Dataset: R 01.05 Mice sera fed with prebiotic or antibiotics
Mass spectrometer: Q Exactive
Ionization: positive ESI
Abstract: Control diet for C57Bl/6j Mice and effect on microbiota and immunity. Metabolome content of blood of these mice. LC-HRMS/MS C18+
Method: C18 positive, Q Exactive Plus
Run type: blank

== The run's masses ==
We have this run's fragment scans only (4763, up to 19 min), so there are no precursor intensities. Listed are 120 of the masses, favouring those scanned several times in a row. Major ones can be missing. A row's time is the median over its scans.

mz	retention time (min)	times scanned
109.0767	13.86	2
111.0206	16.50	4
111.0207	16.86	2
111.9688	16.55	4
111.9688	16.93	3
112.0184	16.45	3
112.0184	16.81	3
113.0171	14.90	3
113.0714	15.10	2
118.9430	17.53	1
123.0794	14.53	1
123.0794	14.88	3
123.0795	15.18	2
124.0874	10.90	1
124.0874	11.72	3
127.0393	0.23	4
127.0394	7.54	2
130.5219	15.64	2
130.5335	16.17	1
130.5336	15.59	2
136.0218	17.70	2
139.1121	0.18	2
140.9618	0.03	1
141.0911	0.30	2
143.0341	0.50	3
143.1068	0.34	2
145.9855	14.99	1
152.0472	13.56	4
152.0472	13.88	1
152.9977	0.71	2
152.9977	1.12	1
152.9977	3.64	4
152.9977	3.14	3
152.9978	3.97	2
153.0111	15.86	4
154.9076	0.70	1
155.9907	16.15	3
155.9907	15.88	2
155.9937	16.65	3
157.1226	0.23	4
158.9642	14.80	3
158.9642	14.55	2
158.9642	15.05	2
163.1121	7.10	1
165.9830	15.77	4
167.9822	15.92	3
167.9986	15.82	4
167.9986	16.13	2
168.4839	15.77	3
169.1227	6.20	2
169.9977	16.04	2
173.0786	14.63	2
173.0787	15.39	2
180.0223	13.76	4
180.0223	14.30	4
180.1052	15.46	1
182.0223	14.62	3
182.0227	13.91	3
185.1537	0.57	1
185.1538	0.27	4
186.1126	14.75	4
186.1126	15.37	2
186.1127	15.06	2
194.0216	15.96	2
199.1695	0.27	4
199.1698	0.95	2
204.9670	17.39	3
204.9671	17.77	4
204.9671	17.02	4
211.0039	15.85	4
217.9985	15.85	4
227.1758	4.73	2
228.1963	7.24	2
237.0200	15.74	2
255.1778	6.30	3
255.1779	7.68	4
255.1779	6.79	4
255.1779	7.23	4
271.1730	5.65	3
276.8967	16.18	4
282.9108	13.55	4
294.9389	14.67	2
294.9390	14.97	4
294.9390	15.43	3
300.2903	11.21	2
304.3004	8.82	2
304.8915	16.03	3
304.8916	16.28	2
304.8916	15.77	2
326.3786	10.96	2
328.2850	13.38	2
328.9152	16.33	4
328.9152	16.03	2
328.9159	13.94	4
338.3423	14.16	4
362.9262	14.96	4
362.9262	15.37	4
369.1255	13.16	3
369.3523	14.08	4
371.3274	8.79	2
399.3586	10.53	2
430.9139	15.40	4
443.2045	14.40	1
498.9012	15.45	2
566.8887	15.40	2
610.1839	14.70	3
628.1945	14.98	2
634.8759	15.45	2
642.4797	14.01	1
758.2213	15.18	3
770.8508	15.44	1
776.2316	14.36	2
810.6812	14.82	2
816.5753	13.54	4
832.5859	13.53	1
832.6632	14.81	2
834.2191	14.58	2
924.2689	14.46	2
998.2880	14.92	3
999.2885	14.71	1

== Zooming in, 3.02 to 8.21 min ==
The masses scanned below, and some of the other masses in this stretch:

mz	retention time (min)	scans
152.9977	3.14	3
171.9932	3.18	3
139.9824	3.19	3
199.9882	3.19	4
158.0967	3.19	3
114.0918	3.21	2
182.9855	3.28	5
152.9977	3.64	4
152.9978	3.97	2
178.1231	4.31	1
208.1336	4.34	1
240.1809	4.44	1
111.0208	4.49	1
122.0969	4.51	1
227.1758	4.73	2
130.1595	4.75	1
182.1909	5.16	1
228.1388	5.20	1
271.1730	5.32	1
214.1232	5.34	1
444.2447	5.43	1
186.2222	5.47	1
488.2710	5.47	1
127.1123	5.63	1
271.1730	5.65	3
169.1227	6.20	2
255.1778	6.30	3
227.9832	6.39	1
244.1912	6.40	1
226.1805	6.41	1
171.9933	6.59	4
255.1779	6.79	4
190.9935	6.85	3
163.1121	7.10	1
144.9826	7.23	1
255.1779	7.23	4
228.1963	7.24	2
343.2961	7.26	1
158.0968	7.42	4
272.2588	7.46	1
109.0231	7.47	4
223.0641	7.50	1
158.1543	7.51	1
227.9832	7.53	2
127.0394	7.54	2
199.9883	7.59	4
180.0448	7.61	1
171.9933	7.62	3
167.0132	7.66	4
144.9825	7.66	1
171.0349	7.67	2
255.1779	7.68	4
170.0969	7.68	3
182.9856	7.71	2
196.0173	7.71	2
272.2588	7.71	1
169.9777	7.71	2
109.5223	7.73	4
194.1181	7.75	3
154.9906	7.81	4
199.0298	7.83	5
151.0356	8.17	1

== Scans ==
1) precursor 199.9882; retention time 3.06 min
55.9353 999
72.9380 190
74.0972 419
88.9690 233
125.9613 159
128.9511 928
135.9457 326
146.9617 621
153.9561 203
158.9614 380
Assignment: Likely inorganic or metal-containing ion.

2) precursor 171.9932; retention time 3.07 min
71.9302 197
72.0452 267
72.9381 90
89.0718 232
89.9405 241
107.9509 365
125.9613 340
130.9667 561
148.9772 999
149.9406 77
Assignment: Likely inorganic or metal-containing ion.

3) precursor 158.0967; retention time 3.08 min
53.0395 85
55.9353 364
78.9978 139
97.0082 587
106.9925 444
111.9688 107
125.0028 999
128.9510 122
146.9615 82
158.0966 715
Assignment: Unassigned.

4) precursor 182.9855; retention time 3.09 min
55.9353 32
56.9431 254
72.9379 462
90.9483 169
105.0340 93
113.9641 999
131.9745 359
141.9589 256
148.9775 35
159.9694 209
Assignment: Likely inorganic or metal-containing ion.

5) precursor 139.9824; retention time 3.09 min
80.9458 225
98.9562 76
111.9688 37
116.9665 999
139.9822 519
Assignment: Likely inorganic or metal-containing ion.

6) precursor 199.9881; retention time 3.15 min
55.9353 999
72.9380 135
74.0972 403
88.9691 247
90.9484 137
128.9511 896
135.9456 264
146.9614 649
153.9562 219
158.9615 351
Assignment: Likely inorganic or metal-containing ion.

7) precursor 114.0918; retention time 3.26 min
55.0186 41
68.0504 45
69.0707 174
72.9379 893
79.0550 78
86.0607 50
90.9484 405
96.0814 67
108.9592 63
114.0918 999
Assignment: Ion formula C6H12NO+; adduct and structure open.

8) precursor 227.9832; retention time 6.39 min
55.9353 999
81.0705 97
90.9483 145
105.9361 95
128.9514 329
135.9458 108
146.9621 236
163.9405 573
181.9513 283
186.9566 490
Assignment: Likely inorganic or metal-containing ion.

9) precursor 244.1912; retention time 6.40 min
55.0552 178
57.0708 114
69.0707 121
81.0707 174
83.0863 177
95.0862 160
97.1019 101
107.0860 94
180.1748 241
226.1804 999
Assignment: C13H26NO3+; most likely C13H25NO3 as [M+H]+. No structure assigned. Likely class: Fatty Acyls.
Annotated peaks: 55.0552 C4H7+ (C9H19NO3 lost); 57.0708 C4H9+ (C9H17NO3 lost); 69.0707 C5H9+ (C8H17NO3 lost); 81.0707 C6H9+ (C7H17NO3 lost); 83.0863 C6H11+ (C7H15NO3 lost); 95.0862 C7H11+ (C6H15NO3 lost); 97.1019 C7H13+ (C6H13NO3 lost); 107.0860 C8H11+; 180.1748 C12H22N+ (CH2O2 + H2O lost)
Structure candidates for C13H25NO3 [M+H]+, most likely first: 13-amino-13-oxotridecanoic acid, NC(=O)CCCCCCCCCCCC(=O)O (in silico): 21%; something else: 79%

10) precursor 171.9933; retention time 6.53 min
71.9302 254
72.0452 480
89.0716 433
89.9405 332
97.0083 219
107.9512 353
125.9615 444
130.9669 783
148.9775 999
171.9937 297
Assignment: Likely inorganic or metal-containing ion.

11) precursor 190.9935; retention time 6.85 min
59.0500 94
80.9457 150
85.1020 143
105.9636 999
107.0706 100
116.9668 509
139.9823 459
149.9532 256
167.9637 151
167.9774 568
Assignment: Likely inorganic or metal-containing ion.

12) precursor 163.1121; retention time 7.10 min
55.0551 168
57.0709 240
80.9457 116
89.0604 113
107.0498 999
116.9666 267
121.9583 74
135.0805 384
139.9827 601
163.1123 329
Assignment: Tentative composition C11H15O+.
Annotated peaks: 55.0551 C4H7+ (C7H8O lost); 57.0709 C4H9+ (C7H6O lost); 107.0498 C7H7O+ (C4H8 lost); 135.0805 C9H11O+ (C2H4 lost); 163.1123 precursor

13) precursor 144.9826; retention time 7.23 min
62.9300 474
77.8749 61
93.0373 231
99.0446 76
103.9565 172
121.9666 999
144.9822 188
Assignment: Likely inorganic or metal-containing ion.

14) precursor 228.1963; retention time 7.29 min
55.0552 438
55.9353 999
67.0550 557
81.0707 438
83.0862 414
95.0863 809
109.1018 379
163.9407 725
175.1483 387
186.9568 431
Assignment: Tentative composition C13H26NO2+.
Annotated peaks: 55.0552 C4H7+ (C9H19NO2 lost); 67.0550 C5H7+ (C8H19NO2 lost); 81.0707 C6H9+ (C7H17NO2 lost); 83.0862 C6H11+ (C7H15NO2 lost); 95.0863 C7H11+ (C6H15NO2 lost); 109.1018 C8H13+ (C5H13NO2 lost); 175.1483 C13H19+ (2 H2O + NH3 lost)

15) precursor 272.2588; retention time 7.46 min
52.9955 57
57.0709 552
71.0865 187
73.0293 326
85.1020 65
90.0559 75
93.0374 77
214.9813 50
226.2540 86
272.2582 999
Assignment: Precursor loses CH2O2 to 226.2540. Ranked ion formulas (unconfirmed): C16H34NO2+ 0.90. The first would be C16H33NO2 as [M+H]+. Under C16H34NO2+: assigned ions: 226.2540 C15H32N+, 90.0559 C3H8NO2+, 85.1020 C6H13+, 73.0293 C3H5O2+, 71.0865 C5H11+, 57.0709 C4H9+.

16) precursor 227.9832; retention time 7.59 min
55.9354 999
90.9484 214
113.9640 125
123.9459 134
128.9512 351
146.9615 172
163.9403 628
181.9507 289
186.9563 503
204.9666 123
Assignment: Likely inorganic or metal-containing ion.

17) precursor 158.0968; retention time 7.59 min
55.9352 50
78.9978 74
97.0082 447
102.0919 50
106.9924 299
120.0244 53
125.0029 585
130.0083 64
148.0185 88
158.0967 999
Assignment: Unknown.

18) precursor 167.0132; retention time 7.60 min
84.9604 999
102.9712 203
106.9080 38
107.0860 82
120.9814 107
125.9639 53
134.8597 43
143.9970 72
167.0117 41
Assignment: Likely inorganic or metal-containing ion.

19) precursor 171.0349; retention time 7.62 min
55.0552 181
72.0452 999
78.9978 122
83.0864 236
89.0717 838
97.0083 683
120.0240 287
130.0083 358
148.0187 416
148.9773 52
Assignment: Unknown.

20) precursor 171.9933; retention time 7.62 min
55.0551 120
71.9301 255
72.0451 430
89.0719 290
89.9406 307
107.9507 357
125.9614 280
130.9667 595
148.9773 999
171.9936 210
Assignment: Likely inorganic or metal-containing ion.

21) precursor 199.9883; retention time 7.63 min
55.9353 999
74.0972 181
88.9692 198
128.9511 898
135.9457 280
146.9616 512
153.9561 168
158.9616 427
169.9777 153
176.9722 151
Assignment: Likely inorganic or metal-containing ion.

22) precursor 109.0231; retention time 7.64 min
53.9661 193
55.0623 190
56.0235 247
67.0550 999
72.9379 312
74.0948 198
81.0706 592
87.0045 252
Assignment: Unassigned.

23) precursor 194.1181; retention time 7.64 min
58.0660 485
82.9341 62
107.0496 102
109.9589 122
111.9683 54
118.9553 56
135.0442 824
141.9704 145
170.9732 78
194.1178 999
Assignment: Tentative composition C11H16NO2+. This spectrum alone may not be enough to confirm it.
Annotated peaks: 58.0660 C3H8N+ (C8H8O2 lost); 107.0496 C7H7O+ (C4H9NO lost); 135.0442 C8H7O2+ (C3H9N lost); 194.1178 precursor
Structure candidates for C11H15NO2 [M+H]+, most likely first: Butyl 4-aminobenzoate, CCCCOC(=O)c1ccc(N)cc1: 20%; pentyl pyridine-4-carboxylate, CCCCCOC(=O)c1ccncc1: 3%; something else: 77%

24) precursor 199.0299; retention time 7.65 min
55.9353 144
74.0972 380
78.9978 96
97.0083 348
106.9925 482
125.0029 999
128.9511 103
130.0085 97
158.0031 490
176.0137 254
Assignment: No confident match or formula.

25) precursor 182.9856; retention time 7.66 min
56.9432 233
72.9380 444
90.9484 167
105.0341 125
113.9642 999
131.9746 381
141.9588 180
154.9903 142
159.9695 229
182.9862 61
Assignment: Likely inorganic or metal-containing ion.

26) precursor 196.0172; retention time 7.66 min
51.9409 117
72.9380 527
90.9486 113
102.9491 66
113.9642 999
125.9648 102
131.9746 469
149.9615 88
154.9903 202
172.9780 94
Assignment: Likely inorganic or metal-containing ion.

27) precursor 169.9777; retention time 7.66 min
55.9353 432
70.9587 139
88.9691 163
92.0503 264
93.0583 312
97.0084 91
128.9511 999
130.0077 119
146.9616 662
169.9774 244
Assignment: Likely inorganic or metal-containing ion.

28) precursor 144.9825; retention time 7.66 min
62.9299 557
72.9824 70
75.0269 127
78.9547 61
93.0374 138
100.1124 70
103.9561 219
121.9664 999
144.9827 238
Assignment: Likely inorganic or metal-containing ion.

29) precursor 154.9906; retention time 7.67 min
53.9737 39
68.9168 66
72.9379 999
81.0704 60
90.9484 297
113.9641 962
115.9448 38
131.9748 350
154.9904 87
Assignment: Likely inorganic or metal-containing ion.

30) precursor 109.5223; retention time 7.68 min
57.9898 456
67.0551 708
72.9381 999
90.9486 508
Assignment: Likely inorganic or metal-containing ion. This scan alone may not settle the call.

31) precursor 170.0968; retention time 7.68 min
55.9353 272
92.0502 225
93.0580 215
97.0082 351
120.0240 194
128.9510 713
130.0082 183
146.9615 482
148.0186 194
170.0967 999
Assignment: Tentative composition C12H12N+. Some main peaks are unassigned, so the spectrum may be mixed.

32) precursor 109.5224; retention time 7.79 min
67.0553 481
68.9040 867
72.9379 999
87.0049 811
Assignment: Likely inorganic or metal-containing ion.

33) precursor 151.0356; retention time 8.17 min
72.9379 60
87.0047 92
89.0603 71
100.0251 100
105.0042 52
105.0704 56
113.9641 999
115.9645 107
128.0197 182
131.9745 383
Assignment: No annotation.

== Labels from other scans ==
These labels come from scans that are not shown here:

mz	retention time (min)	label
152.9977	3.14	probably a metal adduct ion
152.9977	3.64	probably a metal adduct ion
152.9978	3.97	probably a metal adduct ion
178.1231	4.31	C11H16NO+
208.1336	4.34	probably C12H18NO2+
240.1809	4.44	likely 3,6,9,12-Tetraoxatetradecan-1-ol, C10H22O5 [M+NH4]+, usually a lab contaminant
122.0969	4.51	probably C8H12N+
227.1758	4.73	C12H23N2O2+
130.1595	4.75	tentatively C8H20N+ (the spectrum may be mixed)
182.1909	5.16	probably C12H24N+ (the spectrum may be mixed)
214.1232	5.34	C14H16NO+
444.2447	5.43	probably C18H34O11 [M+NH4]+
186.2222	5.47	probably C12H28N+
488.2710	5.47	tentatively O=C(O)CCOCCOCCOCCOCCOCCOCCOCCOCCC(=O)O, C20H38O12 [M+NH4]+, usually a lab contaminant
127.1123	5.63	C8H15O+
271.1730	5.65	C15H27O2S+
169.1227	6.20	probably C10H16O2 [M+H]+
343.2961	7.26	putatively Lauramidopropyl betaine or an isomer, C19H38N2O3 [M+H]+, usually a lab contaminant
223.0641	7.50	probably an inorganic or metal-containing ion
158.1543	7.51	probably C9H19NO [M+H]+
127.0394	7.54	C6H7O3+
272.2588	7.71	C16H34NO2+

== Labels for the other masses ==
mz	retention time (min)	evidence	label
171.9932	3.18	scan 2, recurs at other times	probably an inorganic or metal-containing ion (perhaps background, or a peak's tail)
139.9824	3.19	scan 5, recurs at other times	probably an inorganic or metal-containing ion (perhaps background, or a peak's tail)
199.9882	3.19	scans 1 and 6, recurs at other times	probably an inorganic or metal-containing ion (perhaps background, or a peak's tail)
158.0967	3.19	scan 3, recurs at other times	unknown (perhaps background, or a peak's tail)
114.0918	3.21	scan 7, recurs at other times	probably C6H12NO+ (perhaps background, or a peak's tail)
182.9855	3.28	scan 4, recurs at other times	probably an inorganic or metal-containing ion (perhaps background, or a peak's tail)
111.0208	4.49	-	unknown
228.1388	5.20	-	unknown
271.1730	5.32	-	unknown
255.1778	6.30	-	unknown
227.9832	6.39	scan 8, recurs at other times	probably an inorganic or metal-containing ion (perhaps background, or a peak's tail)
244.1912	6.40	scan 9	probably C13H25NO3 [M+H]+
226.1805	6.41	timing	probably [M+H-H2O]+ of the molecule that gives 244.1912 (C13H25NO3)
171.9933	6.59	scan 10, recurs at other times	probably an inorganic or metal-containing ion (perhaps background, or a peak's tail)
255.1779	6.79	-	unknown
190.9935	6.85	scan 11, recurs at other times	probably an inorganic or metal-containing ion (perhaps background, or a peak's tail)
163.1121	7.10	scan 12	tentatively C11H15O+
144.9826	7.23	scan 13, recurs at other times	probably an inorganic or metal-containing ion (perhaps background, or a peak's tail)
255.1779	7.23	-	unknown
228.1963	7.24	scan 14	tentatively C13H26NO2+
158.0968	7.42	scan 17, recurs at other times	unknown (perhaps background, or a peak's tail)
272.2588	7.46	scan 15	unknown
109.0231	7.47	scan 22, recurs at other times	unknown (perhaps background, or a peak's tail)
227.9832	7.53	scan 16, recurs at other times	probably an inorganic or metal-containing ion (perhaps background, or a peak's tail)
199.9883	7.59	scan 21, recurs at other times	probably an inorganic or metal-containing ion (perhaps background, or a peak's tail)
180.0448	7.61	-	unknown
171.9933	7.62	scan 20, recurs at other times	probably an inorganic or metal-containing ion (perhaps background, or a peak's tail)
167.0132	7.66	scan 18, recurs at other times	probably an inorganic or metal-containing ion (perhaps background, or a peak's tail)
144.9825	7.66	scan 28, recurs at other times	probably an inorganic or metal-containing ion (perhaps background, or a peak's tail)
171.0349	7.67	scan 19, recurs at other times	unknown (perhaps background, or a peak's tail)
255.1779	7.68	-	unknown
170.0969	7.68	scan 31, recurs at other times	tentatively C12H12N+ (the spectrum may be mixed) (perhaps background, or a peak's tail)
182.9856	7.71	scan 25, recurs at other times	probably an inorganic or metal-containing ion (perhaps background, or a peak's tail)
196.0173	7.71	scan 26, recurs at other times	probably an inorganic or metal-containing ion (perhaps background, or a peak's tail)
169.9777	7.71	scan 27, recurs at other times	probably an inorganic or metal-containing ion (perhaps background, or a peak's tail)
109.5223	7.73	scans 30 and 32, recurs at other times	probably an inorganic or metal-containing ion (perhaps background, or a peak's tail)
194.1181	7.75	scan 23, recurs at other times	tentatively C11H16NO2+ (perhaps background, or a peak's tail)
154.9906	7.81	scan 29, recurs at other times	probably an inorganic or metal-containing ion (perhaps background, or a peak's tail)
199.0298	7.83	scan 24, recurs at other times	unknown (perhaps background, or a peak's tail)
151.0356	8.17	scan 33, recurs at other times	unknown (perhaps background, or a peak's tail)

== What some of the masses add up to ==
- At 6.40 min, 2 masses probably come from one molecule, C13H25NO3: 244.1912 [M+H]+ and 226.1805 [M+H-H2O]+.